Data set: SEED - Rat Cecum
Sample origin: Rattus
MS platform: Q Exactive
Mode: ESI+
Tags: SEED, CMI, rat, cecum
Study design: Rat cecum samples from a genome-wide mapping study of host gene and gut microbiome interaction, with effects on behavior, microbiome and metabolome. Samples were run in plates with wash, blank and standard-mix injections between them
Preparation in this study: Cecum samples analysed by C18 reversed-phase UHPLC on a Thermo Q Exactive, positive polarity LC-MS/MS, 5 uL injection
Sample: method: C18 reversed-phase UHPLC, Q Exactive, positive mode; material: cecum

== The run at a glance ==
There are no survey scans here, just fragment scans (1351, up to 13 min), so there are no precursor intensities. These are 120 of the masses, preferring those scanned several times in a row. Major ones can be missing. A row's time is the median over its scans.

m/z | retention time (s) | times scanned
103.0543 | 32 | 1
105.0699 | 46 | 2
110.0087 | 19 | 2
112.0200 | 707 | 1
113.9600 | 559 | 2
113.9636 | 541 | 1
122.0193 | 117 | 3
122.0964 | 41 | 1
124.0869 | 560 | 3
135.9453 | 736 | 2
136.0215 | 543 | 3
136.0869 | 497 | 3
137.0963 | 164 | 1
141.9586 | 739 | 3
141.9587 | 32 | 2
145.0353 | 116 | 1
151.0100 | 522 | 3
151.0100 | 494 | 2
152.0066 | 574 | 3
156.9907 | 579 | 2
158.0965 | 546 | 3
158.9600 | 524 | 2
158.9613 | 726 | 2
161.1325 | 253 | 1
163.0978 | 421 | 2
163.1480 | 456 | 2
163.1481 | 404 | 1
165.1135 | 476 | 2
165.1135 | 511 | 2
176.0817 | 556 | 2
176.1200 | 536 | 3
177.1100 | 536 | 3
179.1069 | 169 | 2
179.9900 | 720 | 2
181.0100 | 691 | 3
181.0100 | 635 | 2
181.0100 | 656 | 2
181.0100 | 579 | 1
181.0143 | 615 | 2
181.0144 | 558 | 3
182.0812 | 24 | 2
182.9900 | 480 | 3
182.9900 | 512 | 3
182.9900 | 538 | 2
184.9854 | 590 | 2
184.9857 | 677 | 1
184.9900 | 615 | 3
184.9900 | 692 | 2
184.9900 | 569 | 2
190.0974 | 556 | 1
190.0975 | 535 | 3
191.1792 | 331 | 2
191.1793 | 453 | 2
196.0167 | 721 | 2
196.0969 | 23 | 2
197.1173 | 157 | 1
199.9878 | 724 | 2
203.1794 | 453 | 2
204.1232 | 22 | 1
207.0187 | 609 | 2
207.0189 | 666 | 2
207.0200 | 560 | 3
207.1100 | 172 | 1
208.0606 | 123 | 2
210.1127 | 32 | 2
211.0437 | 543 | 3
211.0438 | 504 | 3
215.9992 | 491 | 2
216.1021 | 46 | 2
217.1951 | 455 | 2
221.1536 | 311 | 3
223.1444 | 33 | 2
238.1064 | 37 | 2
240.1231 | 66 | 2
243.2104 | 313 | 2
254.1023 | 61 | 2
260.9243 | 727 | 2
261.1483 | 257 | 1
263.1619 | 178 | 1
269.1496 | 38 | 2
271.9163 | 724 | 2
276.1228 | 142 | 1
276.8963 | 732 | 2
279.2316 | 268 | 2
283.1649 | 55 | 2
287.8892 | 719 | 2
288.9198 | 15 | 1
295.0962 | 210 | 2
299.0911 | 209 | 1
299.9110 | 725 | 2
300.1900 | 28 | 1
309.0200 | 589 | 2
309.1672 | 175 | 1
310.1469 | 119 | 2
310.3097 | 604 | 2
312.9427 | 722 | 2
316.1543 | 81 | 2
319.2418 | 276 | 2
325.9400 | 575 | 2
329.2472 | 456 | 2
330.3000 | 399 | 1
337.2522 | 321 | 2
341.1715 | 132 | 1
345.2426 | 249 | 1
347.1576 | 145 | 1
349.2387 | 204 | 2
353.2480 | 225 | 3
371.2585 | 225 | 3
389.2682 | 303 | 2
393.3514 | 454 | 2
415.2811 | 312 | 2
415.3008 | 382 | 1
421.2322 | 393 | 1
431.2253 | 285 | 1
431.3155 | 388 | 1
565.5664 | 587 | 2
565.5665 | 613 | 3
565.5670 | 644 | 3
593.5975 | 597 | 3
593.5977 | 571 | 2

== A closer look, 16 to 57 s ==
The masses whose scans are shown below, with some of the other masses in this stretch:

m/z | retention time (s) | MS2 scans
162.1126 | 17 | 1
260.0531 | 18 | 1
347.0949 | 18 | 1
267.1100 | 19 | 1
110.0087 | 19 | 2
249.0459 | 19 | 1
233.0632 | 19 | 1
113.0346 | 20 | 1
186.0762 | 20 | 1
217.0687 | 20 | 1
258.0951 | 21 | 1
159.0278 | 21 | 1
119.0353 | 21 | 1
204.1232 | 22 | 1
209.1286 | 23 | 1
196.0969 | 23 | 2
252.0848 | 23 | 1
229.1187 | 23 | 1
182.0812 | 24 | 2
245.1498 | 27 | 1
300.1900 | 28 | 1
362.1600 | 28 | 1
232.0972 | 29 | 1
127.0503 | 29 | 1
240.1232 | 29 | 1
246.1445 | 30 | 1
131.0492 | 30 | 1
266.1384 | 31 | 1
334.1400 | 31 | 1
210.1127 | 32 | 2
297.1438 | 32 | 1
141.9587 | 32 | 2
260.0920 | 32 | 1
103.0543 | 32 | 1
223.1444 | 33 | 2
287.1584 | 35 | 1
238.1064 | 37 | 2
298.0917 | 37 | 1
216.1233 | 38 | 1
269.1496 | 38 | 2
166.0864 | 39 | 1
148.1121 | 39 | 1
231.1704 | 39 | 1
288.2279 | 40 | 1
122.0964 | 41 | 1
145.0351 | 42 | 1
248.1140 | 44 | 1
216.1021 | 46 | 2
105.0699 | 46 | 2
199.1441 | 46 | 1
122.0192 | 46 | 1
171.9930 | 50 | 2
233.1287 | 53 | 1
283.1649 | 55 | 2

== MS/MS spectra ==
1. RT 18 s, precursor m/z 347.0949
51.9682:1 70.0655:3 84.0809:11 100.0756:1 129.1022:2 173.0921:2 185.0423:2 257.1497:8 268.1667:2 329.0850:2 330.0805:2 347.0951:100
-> Neutral losses: H2O to 329.0850, C6H10O5 to 185.0423. Small ions: 173.0921 C7H13N2O3+, 129.1022 C6H13N2O+, 100.0756 C5H10NO+, 84.0809 C5H10N+, 70.0655 C4H8N+.

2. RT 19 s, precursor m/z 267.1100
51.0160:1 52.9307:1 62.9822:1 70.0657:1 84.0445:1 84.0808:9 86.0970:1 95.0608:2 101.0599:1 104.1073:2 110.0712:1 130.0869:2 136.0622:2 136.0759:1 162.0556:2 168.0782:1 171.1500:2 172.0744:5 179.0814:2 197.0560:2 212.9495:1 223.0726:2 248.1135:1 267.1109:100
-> Tentative composition C11H20KN2O3+. Another ion of the same compound would help confirm this.
Fragment ions:
  267.1109: C11H20KN2O3+ (precursor)
  223.0726: C10H16KO3+ (loss of CH4N2)
  172.0744: C6H15KNO2+ (loss of C5H5NO)
  171.1500: C9H19N2O+ (loss of C2HKO2)
  168.0782: C7H15KNO+ (loss of C4H5NO2)
  136.0759: C8H10NO+
  136.0622: C7H8N2O+•
  130.0869: C6H12NO2+
  104.1073: C5H14NO+
  101.0599: C5H9O2+
  95.0608: C5H7N2+
  86.0970: C5H12N+
  84.0808: C5H10N+
  84.0445: C4H6NO+
  70.0657: C4H8N+

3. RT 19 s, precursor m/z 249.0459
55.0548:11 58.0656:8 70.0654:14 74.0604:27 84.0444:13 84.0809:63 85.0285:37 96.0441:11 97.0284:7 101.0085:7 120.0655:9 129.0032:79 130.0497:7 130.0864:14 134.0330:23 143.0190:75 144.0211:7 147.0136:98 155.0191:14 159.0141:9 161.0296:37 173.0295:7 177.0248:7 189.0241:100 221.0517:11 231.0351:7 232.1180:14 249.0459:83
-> Neutral losses: CO to 221.0517, C2H4O2 to 189.0241. Small ions: 96.0441 C5H6NO+.

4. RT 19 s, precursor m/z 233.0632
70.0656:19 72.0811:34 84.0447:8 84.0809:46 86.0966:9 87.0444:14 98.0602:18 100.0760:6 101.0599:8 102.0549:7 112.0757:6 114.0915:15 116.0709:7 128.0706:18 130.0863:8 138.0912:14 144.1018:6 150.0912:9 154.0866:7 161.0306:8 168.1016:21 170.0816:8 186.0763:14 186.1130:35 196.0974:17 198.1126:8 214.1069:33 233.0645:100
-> Small ions: 128.0706 C6H10NO2+, 112.0757 C6H10NO+, 102.0549 C4H8NO2+, 101.0599 C5H9O2+, 98.0602 C5H8NO+, 87.0444 C4H7O2+, 84.0447 C4H6NO+, 70.0656 C4H8N+.

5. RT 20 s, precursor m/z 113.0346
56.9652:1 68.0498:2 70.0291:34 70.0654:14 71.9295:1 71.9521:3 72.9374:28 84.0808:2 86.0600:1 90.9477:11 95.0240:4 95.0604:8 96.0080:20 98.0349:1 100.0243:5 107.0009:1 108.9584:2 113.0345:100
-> [M+H]+ of C4H4N2O2, probably Uracil, O=c1cc[nH]c(=O)[nH]1.

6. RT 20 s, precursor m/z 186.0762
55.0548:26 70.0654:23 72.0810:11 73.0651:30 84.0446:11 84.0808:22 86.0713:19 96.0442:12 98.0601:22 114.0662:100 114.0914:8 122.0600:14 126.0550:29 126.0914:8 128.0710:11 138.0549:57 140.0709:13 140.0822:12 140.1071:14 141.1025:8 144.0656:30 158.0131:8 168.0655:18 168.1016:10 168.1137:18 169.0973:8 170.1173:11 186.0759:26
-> The ion is C8H12NO4+.
Fragment ions:
  186.0759: C8H12NO4+ (precursor)
  168.0655: C8H10NO3+ (loss of H2O)
  144.0656: C6H10NO3+ (loss of C2H2O)
  140.0709: C7H10NO2+ (loss of CH2O2)
  138.0549: C7H8NO2+ (loss of CH4O2)
  128.0710: C6H10NO2+ (loss of C2H2O2)
  126.0550: C6H8NO2+ (loss of C2H4O2)
  122.0600: C7H8NO+ (loss of CH2O2 + H2O)
  114.0914: C6H12NO+ (loss of C2O3)
  98.0601: C5H8NO+ (loss of C3H4O3)
  96.0442: C5H6NO+ (loss of C3H6O3)
  84.0808: C5H10N+
  84.0446: C4H6NO+
  73.0651: C4H9O+
  72.0810: C4H10N+
  70.0654: C4H8N+
  55.0548: C4H7+
Ranked candidates:
  27% N-acetylglucosamine, CC(=O)NC1C(O)OC(CO)C(O)C1O as [M+H-2H2O]+
  7% CC(=O)NC1=CC(O)C(CO)OC1O as [M+H-H2O]+
  6% CC(=O)NC1C2OCC(O2)C(O)C1O as [M+H-H2O]+
  5% N-Acetyl-D-Mannosamine, CC(=O)NC(C=O)C(O)C(O)C(O)CO as [M+H-2H2O]+
  3% CC(=O)NC1C(O)OC2COC1C2O as [M+H-H2O]+
  52% other

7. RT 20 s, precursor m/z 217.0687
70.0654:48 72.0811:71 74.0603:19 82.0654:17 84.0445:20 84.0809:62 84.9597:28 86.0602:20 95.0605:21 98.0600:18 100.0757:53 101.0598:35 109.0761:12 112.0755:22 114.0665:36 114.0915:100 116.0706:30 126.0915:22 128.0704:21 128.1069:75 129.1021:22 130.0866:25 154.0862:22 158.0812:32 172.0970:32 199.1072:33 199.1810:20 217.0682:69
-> Small ions: 114.0665 C4H8N3O+, 112.0755 C6H10NO+, 109.0761 C6H9N2+, 101.0598 C5H9O2+, 98.0600 C5H8NO+, 95.0605 C5H7N2+, 86.0602 C4H8NO+, 84.0445 C4H6NO+, 82.0654 C5H8N+, 74.0603 C3H8NO+, 70.0654 C4H8N+.

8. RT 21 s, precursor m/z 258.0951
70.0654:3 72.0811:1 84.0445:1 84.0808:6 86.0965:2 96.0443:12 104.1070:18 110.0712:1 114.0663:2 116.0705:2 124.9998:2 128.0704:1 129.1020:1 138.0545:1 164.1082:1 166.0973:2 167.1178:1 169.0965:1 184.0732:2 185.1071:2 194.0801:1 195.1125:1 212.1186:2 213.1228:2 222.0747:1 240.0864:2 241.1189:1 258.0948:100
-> Tentative composition C9H17NNaO6+. Another ion of the same compound would help confirm this.
Fragment ions:
  258.0948: C9H17NNaO6+ (precursor)
  128.0704: C6H10NO2+
  116.0705: C5H10NO2+
  104.1070: C5H14NO+
  96.0443: C5H6NO+
  86.0965: C5H12N+
  84.0808: C5H10N+
  84.0445: C4H6NO+
  72.0811: C4H10N+
  70.0654: C4H8N+

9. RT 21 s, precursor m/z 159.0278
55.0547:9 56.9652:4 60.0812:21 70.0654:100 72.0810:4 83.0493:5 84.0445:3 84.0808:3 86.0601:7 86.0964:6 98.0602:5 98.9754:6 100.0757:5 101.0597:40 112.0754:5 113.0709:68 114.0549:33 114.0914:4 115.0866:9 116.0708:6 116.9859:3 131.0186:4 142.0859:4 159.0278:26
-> Tentative composition C5H4N4NaO+. Possibly formed in the source. Much of the strong signal is not assigned to this ion.

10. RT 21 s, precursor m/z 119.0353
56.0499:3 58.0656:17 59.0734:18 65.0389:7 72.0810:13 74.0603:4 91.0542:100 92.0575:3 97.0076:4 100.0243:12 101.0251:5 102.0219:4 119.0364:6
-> The ion is C5H3N4+. Another ion of the same compound would help confirm this.

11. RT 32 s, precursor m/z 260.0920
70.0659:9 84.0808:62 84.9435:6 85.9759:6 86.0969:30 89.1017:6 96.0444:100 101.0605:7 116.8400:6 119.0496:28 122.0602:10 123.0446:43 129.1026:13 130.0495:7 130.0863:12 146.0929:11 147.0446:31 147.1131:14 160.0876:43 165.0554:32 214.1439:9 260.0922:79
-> Ion C14H14NO4+, likely [M]+ of C14H14NO4; structure open.
Fragment ions:
  260.0922: C14H14NO4+ (precursor)
  165.0554: C9H9O3+ (loss of C5H5NO)
  160.0876: C11H12O+•
  147.0446: C9H7O2+
  130.0495: C5H8NO3+
  123.0446: C7H7O2+
  122.0602: C7H8NO+
  119.0496: C8H7O+
  101.0605: C5H9O2+
  96.0444: C5H6NO+
  70.0659: C4H8N+
Ranked candidates for C14H14NO4 [M]+:
  21% O=C(O)C(Cc1ccc(O)cc1)[n+]1cccc(O)c1 (in silico)
  79% other

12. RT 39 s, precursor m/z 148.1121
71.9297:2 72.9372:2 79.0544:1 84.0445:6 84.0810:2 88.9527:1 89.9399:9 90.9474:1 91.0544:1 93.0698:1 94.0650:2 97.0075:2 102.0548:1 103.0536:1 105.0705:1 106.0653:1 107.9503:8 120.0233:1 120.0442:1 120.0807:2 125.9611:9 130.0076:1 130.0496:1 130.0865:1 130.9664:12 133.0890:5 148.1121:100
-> The ion is C10H14N+. Another ion of the same compound would help confirm this.

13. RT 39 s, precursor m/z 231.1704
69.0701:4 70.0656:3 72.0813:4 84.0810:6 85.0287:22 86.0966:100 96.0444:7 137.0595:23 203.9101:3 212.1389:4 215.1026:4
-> [M+H]+ of C11H22N2O3; a weak lead is H-Ile-Val-OH, CCC(C)C(N)C(=O)NC(C(=O)O)C(C)C or something close to it. Likely class: Carboxylic acids and derivatives.
Fragment ions:
  96.0444: C5H6NO+
  86.0966: C5H12N+
  85.0287: C4H5O2+
  84.0810: C5H10N+
Ranked candidates for C11H22N2O3 [M+H]+:
  49% H-Ile-Val-OH, CCC(C)C(N)C(=O)NC(C(=O)O)C(C)C
  6% Leucylvaline, CC(C)CC(N)C(=O)NC(C(=O)O)C(C)C
  45% other

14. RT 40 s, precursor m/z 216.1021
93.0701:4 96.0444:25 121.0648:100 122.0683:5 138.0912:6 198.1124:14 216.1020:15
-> Tentative composition C13H14NO2+.
Fragment ions:
  216.1020: C13H14NO2+ (precursor)
  121.0648: C8H9O+ (loss of C5H5NO)
  96.0444: C5H6NO+

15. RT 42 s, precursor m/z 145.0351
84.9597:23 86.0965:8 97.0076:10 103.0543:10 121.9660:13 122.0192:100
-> No confident match or formula.

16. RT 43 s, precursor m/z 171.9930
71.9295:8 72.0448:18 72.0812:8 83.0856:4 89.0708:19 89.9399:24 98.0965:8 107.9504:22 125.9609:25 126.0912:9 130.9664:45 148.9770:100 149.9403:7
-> Likely inorganic or metal-containing ion.

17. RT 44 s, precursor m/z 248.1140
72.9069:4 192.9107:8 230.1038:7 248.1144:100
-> Tentative composition C11H14N5O2+. This scan alone may not settle the call.

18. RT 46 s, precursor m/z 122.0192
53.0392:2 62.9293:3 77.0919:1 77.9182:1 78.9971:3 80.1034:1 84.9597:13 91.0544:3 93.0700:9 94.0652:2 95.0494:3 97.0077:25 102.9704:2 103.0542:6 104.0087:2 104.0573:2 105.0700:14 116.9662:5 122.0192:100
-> Unknown.

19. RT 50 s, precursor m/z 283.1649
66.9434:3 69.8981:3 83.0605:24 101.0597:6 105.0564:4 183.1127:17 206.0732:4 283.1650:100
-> Tentative composition C14H23N2O4+. This scan alone may not settle the call.
Fragment ions:
  283.1650: C14H23N2O4+ (precursor)
  183.1127: C9H15N2O2+
  105.0564: C7H7N+•
  101.0597: C5H9O2+
  83.0605: C4H7N2+

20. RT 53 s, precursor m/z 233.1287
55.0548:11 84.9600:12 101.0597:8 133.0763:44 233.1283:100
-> Ion C13H17N2O2+, likely [M+H]+ of C13H16N2O2; structure open.
Fragment ions:
  233.1283: C13H17N2O2+ (precursor)
  133.0763: C8H9N2+
  101.0597: C5H9O2+
  55.0548: C4H7+
Ranked candidates for C13H16N2O2 [M+H]+:
  11% 5-(2-methylbenzimidazol-1-yl)pentanoic acid, Cc1nc2ccccc2n1CCCCC(=O)O
  89% other

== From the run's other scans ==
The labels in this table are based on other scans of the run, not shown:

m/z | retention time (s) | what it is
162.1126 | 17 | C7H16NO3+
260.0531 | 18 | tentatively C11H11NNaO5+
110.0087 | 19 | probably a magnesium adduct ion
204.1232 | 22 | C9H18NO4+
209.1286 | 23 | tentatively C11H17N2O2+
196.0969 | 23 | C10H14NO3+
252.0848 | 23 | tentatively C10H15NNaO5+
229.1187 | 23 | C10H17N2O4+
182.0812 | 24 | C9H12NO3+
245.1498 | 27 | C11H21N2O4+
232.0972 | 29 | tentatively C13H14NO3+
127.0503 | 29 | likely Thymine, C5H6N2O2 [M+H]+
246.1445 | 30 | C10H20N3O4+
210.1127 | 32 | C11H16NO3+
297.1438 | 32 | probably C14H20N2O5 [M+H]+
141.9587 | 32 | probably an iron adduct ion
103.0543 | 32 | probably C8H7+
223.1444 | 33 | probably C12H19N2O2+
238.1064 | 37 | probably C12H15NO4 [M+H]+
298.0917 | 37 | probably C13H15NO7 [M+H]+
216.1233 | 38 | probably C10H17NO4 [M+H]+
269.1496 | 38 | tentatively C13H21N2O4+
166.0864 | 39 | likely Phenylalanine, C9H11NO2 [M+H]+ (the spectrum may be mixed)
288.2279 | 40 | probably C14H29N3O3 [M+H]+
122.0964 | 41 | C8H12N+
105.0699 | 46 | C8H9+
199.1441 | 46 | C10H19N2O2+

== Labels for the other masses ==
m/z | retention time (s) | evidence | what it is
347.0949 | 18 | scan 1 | unassigned
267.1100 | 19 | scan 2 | tentatively C11H20KN2O3+
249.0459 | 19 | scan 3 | unassigned
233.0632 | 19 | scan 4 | unassigned
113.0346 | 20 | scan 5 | likely Uracil, C4H4N2O2 [M+H]+
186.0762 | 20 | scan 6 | C8H12NO4+
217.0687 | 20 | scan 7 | unassigned
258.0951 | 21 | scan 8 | tentatively C9H17NNaO6+
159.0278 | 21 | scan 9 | tentatively C5H4N4NaO+ (the spectrum may be mixed)
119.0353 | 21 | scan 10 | probably C5H3N4+
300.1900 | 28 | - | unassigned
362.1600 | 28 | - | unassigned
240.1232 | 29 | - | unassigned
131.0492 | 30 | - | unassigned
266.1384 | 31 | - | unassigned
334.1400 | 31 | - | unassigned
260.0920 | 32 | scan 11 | probably C14H14NO4 [M]+
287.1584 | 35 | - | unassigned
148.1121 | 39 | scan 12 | probably C10H14N+
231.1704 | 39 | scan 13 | tentatively H-Ile-Val-OH or an isomer, C11H22N2O3 [M+H]+
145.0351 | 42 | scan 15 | unassigned
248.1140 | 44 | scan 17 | tentatively C11H14N5O2+
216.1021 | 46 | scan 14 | tentatively C13H14NO2+
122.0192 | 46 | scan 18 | unassigned
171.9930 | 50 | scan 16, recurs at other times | probably an inorganic or metal-containing ion (perhaps background, or a peak's tail)
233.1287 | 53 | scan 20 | probably C13H16N2O2 [M+H]+
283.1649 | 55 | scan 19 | tentatively C14H23N2O4+